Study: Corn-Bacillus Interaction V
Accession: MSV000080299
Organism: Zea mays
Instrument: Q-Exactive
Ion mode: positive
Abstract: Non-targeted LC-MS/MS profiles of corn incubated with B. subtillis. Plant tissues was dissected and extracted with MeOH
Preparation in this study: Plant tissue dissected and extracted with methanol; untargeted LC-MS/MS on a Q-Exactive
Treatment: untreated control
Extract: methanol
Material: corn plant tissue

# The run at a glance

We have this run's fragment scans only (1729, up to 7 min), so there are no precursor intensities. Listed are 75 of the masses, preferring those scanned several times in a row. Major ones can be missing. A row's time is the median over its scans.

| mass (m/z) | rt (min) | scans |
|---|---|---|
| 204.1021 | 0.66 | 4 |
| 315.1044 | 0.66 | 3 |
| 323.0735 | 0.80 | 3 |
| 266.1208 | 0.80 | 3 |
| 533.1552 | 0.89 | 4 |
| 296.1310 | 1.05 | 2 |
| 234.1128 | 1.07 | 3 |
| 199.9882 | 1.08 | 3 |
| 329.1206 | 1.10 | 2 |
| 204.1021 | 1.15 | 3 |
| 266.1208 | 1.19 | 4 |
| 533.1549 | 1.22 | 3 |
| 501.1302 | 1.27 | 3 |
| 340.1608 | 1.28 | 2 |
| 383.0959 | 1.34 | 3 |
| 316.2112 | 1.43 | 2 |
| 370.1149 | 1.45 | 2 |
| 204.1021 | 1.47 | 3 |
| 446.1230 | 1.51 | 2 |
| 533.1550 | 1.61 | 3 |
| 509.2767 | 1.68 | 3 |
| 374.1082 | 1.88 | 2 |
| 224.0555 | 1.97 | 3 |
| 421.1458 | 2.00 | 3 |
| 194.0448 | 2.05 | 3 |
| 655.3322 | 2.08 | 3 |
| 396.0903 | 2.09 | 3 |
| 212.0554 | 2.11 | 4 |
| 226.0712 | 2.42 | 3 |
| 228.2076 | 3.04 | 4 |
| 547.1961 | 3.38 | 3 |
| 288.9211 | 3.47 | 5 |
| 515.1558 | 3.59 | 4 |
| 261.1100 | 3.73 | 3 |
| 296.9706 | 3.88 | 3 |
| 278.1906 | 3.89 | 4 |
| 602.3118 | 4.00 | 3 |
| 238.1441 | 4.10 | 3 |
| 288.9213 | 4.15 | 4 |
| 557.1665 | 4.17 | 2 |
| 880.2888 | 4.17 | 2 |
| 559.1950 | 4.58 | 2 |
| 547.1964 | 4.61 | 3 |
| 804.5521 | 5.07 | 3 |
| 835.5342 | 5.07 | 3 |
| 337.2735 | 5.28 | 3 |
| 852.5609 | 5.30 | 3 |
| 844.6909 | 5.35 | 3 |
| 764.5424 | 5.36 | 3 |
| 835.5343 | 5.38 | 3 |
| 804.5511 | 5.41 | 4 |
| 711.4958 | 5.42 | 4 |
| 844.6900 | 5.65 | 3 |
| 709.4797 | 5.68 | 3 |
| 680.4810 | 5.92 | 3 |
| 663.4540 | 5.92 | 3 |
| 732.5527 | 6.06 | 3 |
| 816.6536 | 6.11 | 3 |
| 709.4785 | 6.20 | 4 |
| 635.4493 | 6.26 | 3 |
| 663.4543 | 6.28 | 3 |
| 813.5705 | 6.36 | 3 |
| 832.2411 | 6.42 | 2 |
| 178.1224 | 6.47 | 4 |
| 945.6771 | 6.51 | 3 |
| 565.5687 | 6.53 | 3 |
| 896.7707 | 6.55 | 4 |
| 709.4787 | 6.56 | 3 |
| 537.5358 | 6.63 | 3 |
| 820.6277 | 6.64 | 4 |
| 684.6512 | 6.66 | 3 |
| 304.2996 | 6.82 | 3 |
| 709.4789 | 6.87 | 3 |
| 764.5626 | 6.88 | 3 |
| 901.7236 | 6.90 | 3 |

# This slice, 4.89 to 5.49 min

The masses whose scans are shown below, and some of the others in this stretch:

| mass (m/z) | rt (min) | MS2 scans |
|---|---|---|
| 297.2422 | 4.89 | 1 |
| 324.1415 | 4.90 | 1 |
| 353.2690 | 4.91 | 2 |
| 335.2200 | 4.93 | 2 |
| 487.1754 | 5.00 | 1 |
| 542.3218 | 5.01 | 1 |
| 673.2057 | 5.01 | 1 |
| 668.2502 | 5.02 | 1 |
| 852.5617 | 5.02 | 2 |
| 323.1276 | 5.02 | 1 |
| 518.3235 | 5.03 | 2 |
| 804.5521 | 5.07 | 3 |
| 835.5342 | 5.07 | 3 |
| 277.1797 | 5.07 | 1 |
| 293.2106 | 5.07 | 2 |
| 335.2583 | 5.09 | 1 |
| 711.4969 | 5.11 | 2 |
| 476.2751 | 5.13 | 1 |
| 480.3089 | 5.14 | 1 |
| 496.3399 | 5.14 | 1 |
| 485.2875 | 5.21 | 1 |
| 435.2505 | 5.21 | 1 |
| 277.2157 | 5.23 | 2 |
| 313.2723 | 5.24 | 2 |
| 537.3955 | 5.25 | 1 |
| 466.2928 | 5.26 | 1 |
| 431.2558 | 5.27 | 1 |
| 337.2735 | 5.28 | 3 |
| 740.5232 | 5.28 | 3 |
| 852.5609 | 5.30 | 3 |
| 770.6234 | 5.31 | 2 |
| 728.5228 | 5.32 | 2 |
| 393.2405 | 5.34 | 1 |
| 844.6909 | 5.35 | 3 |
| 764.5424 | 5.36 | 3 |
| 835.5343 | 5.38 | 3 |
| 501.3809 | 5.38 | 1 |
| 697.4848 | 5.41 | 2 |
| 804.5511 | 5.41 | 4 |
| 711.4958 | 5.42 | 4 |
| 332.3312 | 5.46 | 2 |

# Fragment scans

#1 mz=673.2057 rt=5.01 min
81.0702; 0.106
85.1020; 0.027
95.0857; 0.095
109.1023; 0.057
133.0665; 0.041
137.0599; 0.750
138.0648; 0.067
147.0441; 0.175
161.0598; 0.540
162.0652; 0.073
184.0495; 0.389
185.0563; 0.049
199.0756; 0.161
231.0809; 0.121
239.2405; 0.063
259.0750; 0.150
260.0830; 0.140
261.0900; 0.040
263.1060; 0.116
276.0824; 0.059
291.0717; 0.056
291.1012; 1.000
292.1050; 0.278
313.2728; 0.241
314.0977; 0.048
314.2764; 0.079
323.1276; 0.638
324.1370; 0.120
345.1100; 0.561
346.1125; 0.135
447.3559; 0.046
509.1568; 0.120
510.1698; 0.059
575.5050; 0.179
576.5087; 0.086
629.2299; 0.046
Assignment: Ion C38H34NaO10+, likely [M+Na]+ of C38H34O10; structure open.
Peak assignments:
- 81.0702 = C6H9+
- 95.0857 = C7H11+
- 137.0599 = C8H9O2+
- 147.0441 = C9H7O2+
- 161.0598 = C10H9O2+
- 184.0495 = C10H9NaO2+•
- 199.0756 = C13H11O2+
- 231.0809 = C17H11O+
- 259.0750 = C18H11O2+
- 260.0830 = C18H12O2+•
- 263.1060 = C18H15O2+
- 291.0717 = C11H15O9+
- 291.1012 = C19H15O3+
- 323.1276 = C20H19O4+
- 324.1370 = C20H20O4+•
- 345.1100 = C20H18NaO4+
- 509.1568 = C29H26NaO7+
Ranked candidates for C38H34O10 [M+Na]+:
- COc1cc(C2Oc3c(OC)cc(C=CCOC(=O)C=Cc4ccc(O)cc4)cc3C2COC(=O)C=Cc2ccc(O)cc2)ccc1O (in silico): 0.11
- COc1cc(C2Oc3c(ccc(C=CCOC(=O)C=Cc4ccc(O)cc4)c3OC)C2COC(=O)C=Cc2ccc(O)cc2)ccc1O (in silico): 0.03
- other: 0.86

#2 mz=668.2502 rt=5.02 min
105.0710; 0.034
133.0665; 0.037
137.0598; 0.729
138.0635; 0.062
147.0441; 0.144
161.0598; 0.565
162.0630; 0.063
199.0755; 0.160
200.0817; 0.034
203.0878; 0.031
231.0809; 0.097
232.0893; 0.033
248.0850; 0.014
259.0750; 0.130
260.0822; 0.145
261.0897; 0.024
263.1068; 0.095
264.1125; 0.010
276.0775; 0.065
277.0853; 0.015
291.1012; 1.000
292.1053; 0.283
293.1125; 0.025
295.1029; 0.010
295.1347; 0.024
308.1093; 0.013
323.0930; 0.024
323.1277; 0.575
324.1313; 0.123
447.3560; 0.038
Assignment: Comes out with scan 1, and the two masses fit one molecule, C38H34O10, as [M+Na]+ there and [M+NH4]+ here. The ion is then C38H38NO10+.
Peak assignments:
- 137.0598 = C8H9O2+
- 147.0441 = C9H7O2+
- 161.0598 = C10H9O2+
- 199.0755 = C13H11O2+
- 231.0809 = C17H11O+
- 259.0750 = C18H11O2+
- 263.1068 = C18H15O2+
- 291.1012 = C19H15O3+
- 323.1277 = C20H19O4+
Ranked candidates for C38H34O10 [M+NH4]+:
- COc1cc(C2Oc3c(OC)cc(C=CCOC(=O)C=Cc4ccc(O)cc4)cc3C2COC(=O)C=Cc2ccc(O)cc2)ccc1O (in silico): 0.16
- COc1cc(C2Oc3c(ccc(C=CCOC(=O)C=Cc4ccc(O)cc4)c3OC)C2COC(=O)C=Cc2ccc(O)cc2)ccc1O (in silico): 0.03
- other: 0.81

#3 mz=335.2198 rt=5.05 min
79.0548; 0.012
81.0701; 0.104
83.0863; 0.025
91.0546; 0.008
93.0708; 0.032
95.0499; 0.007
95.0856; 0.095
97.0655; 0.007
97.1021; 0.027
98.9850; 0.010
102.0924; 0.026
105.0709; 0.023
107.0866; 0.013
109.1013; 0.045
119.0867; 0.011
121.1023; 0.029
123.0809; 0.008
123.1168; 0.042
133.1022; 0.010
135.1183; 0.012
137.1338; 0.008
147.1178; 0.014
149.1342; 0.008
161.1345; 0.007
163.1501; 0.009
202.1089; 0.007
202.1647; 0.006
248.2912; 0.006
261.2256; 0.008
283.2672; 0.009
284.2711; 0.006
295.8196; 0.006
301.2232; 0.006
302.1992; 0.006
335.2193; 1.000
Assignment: The ion is C18H32NaO4+. Another ion of the same compound would help confirm this.
Peak assignments:
- 79.0548 = C6H7+
- 81.0701 = C6H9+
- 83.0863 = C6H11+
- 91.0546 = C7H7+
- 93.0708 = C7H9+
- 95.0499 = C6H7O+
- 95.0856 = C7H11+
- 97.0655 = C6H9O+
- 97.1021 = C7H13+
- 105.0709 = C8H9+
- 107.0866 = C8H11+
- 109.1013 = C8H13+
- 123.0809 = C8H11O+
- 123.1168 = C9H15+
- 133.1022 = C10H13+
- 147.1178 = C11H15+
- 335.2193 = precursor

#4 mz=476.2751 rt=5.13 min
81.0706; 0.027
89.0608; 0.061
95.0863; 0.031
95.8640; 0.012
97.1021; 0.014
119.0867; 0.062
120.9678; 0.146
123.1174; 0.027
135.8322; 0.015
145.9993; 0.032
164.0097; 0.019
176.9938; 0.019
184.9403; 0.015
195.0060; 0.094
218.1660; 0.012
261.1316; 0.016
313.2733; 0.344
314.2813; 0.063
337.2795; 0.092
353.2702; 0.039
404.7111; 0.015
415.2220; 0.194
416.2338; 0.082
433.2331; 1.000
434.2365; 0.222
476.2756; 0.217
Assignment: Tentatively the lipid LPE 16:0 (C21H44NO7P, [M+Na]+).
Peak assignments:
- 89.0608 = C4H9O2+
- 120.9678 = C2H2O4P+
- 313.2733 = C19H37O3+
- 415.2220 = C19H37NaO6P+ (C2H7NO lost)
- 433.2331 = C19H39NaO7P+ (C2H5N lost)
- 476.2756 = precursor

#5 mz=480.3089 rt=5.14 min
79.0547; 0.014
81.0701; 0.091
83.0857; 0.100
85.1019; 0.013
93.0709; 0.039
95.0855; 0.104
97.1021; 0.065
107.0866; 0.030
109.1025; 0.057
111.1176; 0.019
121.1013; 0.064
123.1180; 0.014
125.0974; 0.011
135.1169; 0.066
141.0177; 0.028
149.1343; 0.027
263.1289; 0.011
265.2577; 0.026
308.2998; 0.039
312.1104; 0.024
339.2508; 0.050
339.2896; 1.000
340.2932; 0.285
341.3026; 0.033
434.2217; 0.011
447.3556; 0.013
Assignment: lysophosphatidylethanolamine; LPE 18:1; C23H46NO7P; [M+H]+.
Peak assignments:
- 81.0701 = C6H9+
- 83.0857 = C6H11+
- 95.0855 = C7H11+
- 97.1021 = C7H13+
- 121.1013 = C9H13+
- 135.1169 = C10H15+
- 339.2896 = C21H39O3+

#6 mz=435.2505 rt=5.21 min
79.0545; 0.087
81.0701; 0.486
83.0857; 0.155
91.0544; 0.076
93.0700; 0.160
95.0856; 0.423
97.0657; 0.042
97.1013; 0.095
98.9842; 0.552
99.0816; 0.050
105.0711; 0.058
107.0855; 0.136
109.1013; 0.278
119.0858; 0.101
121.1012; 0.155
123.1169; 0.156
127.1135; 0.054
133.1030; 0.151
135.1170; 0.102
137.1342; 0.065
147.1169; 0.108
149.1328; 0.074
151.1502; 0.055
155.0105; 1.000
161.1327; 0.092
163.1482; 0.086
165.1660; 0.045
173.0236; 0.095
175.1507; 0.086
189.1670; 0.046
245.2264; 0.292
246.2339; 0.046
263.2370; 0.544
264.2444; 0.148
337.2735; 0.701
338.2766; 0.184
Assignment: Ion C21H40O7P+, likely [M+H]+ of C21H39O7P; structure open. Likely class: Glycerophospholipids.
Peak assignments:
- 79.0545 = C6H7+
- 81.0701 = C6H9+
- 83.0857 = C6H11+
- 91.0544 = C7H7+
- 93.0700 = C7H9+
- 95.0856 = C7H11+
- 97.0657 = C6H9O+
- 97.1013 = C7H13+
- 98.9842 = H4O4P+
- 107.0855 = C8H11+
- 109.1013 = C8H13+
- 119.0858 = C9H11+
- 121.1012 = C9H13+
- 123.1169 = C9H15+
- 135.1170 = C10H15+
- 147.1169 = C11H15+
- 149.1328 = C11H17+
- 155.0105 = C3H8O5P+
- 161.1327 = C12H17+
- 163.1482 = C12H19+
- 245.2264 = C18H29+
- 263.2370 = C18H31O+
- 337.2735 = C21H37O3+ (H3PO4 lost)

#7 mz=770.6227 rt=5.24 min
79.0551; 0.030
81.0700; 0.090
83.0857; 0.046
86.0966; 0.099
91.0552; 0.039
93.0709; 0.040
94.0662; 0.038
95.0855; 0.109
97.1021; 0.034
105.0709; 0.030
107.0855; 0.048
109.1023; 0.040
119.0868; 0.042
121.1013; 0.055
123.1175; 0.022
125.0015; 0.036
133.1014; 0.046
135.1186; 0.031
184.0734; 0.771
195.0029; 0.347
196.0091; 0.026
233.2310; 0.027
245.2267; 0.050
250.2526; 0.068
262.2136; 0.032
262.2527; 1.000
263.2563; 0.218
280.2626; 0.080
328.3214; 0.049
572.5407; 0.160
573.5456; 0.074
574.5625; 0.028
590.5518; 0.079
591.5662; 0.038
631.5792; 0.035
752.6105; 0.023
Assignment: Low-mass fragments fit 121.1013 C9H13+, 95.0855 C7H11+, 86.0966 C5H12N+, 81.0700 C6H9+.

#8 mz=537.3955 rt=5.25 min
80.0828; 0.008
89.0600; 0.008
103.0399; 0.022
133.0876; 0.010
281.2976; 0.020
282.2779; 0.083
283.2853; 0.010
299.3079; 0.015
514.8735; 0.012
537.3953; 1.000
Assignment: Tentative composition C35H53O4+. A better scan would help confirm this.

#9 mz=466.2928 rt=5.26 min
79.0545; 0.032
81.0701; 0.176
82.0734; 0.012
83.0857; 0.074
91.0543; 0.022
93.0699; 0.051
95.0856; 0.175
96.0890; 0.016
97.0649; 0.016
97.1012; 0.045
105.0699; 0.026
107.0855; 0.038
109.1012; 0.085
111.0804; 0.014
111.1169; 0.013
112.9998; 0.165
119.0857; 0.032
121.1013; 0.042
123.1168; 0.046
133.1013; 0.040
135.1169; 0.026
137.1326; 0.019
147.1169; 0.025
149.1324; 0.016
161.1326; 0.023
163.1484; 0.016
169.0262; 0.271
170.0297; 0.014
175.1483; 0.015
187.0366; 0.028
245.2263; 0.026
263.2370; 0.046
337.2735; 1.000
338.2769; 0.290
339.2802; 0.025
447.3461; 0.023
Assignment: Tentatively CCCCCC=CCC=CCCCCCCCC(=O)OCC(O)COP(=O)(O)OC or a related isomer (C22H41O7P, [M+NH4]+). Likely class: Glycerophospholipids.
Peak assignments:
- 81.0701 = C6H9+
- 83.0857 = C6H11+
- 93.0699 = C7H9+
- 95.0856 = C7H11+
- 97.1012 = C7H13+
- 109.1012 = C8H13+
- 112.9998 = CH6O4P+
- 121.1013 = C9H13+
- 123.1168 = C9H15+
- 169.0262 = C4H10O5P+
- 263.2370 = C18H31O+
- 337.2735 = C21H37O3+

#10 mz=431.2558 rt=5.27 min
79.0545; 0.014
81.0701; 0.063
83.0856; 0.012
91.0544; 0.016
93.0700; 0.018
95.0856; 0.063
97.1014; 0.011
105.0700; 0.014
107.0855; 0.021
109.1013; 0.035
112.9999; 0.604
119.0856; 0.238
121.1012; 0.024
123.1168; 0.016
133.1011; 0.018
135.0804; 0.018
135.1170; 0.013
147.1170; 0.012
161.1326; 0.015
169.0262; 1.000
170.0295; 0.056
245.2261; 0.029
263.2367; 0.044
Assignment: Elutes with scan 9, and the two masses fit one molecule, C22H41O7P, as [M+NH4]+ there and [M+H-H2O]+ here. That would make the ion C22H40O6P+.
Peak assignments:
- 81.0701 = C6H9+
- 95.0856 = C7H11+
- 112.9999 = CH6O4P+
- 119.0856 = C9H11+
- 169.0262 = C4H10O5P+
- 263.2367 = C18H31O+

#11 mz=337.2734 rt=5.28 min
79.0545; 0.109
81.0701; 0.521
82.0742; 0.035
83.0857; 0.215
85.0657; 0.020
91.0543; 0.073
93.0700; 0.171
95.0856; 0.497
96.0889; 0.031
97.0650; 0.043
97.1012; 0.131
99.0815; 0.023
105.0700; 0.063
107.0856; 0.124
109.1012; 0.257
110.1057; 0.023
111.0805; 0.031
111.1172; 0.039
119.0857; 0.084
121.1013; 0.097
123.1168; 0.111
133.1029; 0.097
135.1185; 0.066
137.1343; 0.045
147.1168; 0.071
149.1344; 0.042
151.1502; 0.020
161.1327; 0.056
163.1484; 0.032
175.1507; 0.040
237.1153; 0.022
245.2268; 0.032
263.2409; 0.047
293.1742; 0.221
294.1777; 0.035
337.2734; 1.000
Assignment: Tentatively the lipid MG 18:2 (C21H38O4, [M+H-H2O]+).
Peak assignments:
- 79.0545 = C6H7+
- 81.0701 = C6H9+
- 83.0857 = C6H11+
- 91.0543 = C7H7+
- 93.0700 = C7H9+
- 95.0856 = C7H11+
- 97.0650 = C6H9O+
- 97.1012 = C7H13+
- 99.0815 = C6H11O+
- 105.0700 = C8H9+
- 107.0856 = C8H11+
- 109.1012 = C8H13+
- 111.0805 = C7H11O+
- 111.1172 = C8H15+
- 119.0857 = C9H11+
- 121.1013 = C9H13+
- 123.1168 = C9H15+
- 147.1168 = C11H15+
- 161.1327 = C12H17+
- 163.1484 = C12H19+
- 245.2268 = C18H29+ (C3H8O3 lost)
- 337.2734 = precursor

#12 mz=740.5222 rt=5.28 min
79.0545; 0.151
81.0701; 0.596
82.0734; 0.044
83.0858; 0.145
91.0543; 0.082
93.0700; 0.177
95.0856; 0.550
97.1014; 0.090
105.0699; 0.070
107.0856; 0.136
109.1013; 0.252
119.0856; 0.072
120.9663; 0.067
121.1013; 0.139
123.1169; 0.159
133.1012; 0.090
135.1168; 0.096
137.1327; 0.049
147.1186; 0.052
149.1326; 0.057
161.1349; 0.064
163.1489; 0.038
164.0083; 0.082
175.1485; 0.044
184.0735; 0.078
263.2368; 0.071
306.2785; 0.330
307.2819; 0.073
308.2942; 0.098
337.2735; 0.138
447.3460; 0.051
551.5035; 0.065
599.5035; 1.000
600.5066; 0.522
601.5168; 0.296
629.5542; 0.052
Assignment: The ion is C41H75NO8P+. Likely class: Glycerophospholipids.
Peak assignments:
- 79.0545 = C6H7+
- 81.0701 = C6H9+
- 83.0858 = C6H11+
- 91.0543 = C7H7+
- 93.0700 = C7H9+
- 95.0856 = C7H11+
- 97.1014 = C7H13+
- 105.0699 = C8H9+
- 107.0856 = C8H11+
- 109.1013 = C8H13+
- 119.0856 = C9H11+
- 121.1013 = C9H13+
- 123.1169 = C9H15+
- 133.1012 = C10H13+
- 135.1168 = C10H15+
- 137.1327 = C10H17+
- 149.1326 = C11H17+
- 175.1485 = C13H19+
- 184.0735 = C5H15NO4P+
- 263.2368 = C18H31O+
- 306.2785 = C20H36NO+
- 308.2942 = C20H38NO+
- 337.2735 = C21H37O3+
- 447.3460 = C28H47O4+
- 551.5035 = C35H67O4+
- 599.5035 = C39H67O4+

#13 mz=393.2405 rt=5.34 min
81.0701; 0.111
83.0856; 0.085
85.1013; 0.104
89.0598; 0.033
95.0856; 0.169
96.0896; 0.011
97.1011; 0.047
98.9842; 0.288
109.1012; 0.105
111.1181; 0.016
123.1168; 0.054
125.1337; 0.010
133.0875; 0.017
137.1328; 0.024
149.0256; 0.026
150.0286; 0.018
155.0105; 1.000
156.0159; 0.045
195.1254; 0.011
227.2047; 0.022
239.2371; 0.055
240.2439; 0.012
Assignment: The ion is C19H38O6P+. Likely class: Glycerophospholipids.
Peak assignments:
- 81.0701 = C6H9+
- 83.0856 = C6H11+
- 85.1013 = C6H13+
- 95.0856 = C7H11+
- 97.1011 = C7H13+
- 98.9842 = H4O4P+
- 109.1012 = C8H13+
- 123.1168 = C9H15+
- 155.0105 = C3H8O5P+
- 239.2371 = C16H31O+

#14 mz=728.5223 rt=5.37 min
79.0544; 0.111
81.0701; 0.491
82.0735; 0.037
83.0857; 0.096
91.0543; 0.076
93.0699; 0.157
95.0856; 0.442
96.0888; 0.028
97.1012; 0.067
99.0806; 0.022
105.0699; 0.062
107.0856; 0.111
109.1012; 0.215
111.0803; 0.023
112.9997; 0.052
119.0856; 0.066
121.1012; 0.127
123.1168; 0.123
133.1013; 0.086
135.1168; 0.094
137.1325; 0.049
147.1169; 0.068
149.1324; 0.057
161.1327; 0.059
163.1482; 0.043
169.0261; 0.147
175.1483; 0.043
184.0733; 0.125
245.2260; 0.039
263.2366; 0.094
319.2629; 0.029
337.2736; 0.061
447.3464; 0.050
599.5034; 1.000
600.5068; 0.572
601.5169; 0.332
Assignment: Tentative composition C40H75NO8P+.
Peak assignments:
- 79.0544 = C6H7+
- 81.0701 = C6H9+
- 83.0857 = C6H11+
- 91.0543 = C7H7+
- 93.0699 = C7H9+
- 95.0856 = C7H11+
- 97.1012 = C7H13+
- 105.0699 = C8H9+
- 107.0856 = C8H11+
- 109.1012 = C8H13+
- 112.9997 = CH6O4P+
- 119.0856 = C9H11+
- 121.1012 = C9H13+
- 123.1168 = C9H15+
- 133.1013 = C10H13+
- 135.1168 = C10H15+
- 137.1325 = C10H17+
- 147.1169 = C11H15+
- 149.1324 = C11H17+
- 161.1327 = C12H17+
- 163.1482 = C12H19+
- 169.0261 = C4H10O5P+
- 175.1483 = C13H19+
- 184.0733 = C5H15NO4P+
- 263.2366 = C18H31O+
- 337.2736 = C21H37O3+
- 447.3464 = C28H47O4+
- 599.5034 = C39H67O4+
Ranked candidates for C40H71O8P [M+NH4]+:
- CCCCCC=CCC=CCCCCCCCC(=O)OCC(COP(=O)(O)OC)OC(=O)CCCCCCCC=CCC=CCCCCC: 0.13
- other: 0.87

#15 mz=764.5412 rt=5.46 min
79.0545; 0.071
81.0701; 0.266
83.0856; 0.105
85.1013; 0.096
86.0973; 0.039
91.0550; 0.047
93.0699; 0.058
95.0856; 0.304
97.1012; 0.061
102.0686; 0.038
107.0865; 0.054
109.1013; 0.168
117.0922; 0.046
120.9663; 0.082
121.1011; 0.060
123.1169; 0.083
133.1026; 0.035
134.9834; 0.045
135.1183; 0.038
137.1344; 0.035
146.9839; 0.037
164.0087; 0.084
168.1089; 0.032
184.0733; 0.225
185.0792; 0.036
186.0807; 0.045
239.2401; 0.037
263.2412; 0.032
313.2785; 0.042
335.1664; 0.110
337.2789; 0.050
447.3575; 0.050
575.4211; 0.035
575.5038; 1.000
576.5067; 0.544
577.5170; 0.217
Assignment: Low-mass fragments fit 123.1169 C9H15+, 121.1011 C9H13+, 109.1013 C8H13+, 97.1012 C7H13+, 95.0856 C7H11+, 93.0699 C7H9+, 85.1013 C6H13+, 83.0856 C6H11+, 81.0701 C6H9+, 79.0545 C6H7+.

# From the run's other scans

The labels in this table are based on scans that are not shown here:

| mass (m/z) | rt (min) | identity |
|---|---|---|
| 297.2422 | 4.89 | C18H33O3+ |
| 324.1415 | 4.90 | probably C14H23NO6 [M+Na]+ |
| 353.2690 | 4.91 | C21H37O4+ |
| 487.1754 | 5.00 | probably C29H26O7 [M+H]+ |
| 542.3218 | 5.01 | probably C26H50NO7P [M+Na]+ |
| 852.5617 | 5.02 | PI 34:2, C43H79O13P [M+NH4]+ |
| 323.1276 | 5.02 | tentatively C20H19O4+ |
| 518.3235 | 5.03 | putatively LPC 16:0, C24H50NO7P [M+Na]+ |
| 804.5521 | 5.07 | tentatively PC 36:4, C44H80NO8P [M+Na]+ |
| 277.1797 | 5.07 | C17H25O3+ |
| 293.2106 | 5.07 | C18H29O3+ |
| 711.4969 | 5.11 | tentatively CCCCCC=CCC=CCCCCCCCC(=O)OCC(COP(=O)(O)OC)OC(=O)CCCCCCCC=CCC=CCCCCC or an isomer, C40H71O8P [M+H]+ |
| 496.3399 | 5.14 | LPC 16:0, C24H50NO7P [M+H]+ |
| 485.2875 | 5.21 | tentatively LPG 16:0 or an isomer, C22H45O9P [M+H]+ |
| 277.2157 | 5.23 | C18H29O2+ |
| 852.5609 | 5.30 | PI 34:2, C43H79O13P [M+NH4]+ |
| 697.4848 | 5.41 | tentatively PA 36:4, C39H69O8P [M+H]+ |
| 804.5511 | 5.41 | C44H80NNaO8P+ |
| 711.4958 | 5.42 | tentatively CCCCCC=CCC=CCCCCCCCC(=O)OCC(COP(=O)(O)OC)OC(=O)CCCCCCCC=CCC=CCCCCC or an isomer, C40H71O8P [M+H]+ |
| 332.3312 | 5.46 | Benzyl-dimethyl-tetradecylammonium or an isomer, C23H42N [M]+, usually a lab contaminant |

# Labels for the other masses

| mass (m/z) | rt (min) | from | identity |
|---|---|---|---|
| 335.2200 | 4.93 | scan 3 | probably C18H32NaO4+ |
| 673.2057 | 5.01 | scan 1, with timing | probably [M+Na]+ of the molecule that gives 668.2502 (C38H34O10) |
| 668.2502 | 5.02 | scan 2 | probably C38H34O10 [M+NH4]+ |
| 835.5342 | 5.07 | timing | probably [M+H]+ of the molecule that gives 852.5617 (PI 34:2) |
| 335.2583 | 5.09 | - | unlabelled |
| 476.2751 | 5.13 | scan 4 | tentatively LPE 16:0, C21H44NO7P [M+Na]+ |
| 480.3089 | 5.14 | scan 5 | LPE 18:1, C23H46NO7P [M+H]+ |
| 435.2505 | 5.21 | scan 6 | probably C21H39O7P [M+H]+ |
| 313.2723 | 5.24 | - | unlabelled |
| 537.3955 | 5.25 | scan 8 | tentatively C35H53O4+ |
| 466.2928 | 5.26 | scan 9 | tentatively CCCCCC=CCC=CCCCCCCCC(=O)OCC(O)COP(=O)(O)OC or an isomer, C22H41O7P [M+NH4]+ |
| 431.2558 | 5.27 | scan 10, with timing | probably [M+H-H2O]+ of the molecule that gives 466.2928 (tentatively CCCCCC=CCC=CCCCCCCCC(=O)OCC(O)COP(=O)(O)OC or an isomer) |
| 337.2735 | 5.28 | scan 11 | tentatively MG 18:2, C21H38O4 [M+H-H2O]+ |
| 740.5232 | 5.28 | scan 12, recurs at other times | C41H75NO8P+ (perhaps background, or a peak's tail) |
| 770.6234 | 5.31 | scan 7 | unlabelled |
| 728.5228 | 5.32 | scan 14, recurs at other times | tentatively C40H75NO8P+ (perhaps background, or a peak's tail) |
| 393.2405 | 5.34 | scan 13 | C19H38O6P+ |
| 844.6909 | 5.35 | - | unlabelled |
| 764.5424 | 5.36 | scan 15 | unlabelled |
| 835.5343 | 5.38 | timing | probably [M+H]+ of the molecule that gives 852.5609 (PI 34:2) |
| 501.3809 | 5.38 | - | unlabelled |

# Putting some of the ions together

- At 5.02 min, 2 masses probably come from one molecule, C38H34O10: 668.2502 [M+NH4]+ and 673.2057 [M+Na]+.
- At 5.02 min, 2 masses probably come from one molecule, PI 34:2 (C43H79O13P): 852.5617 [M+NH4]+ and 835.5342 [M+H]+.
- At 5.26 min, 2 masses probably come from one molecule, tentatively CCCCCC=CCC=CCCCCCCCC(=O)OCC(O)COP(=O)(O)OC or an isomer (C22H41O7P): 466.2928 [M+NH4]+ and 431.2558 [M+H-H2O]+.
- At 5.30 min, 2 masses probably come from one molecule, PI 34:2 (C43H79O13P): 852.5609 [M+NH4]+ and 835.5343 [M+H]+.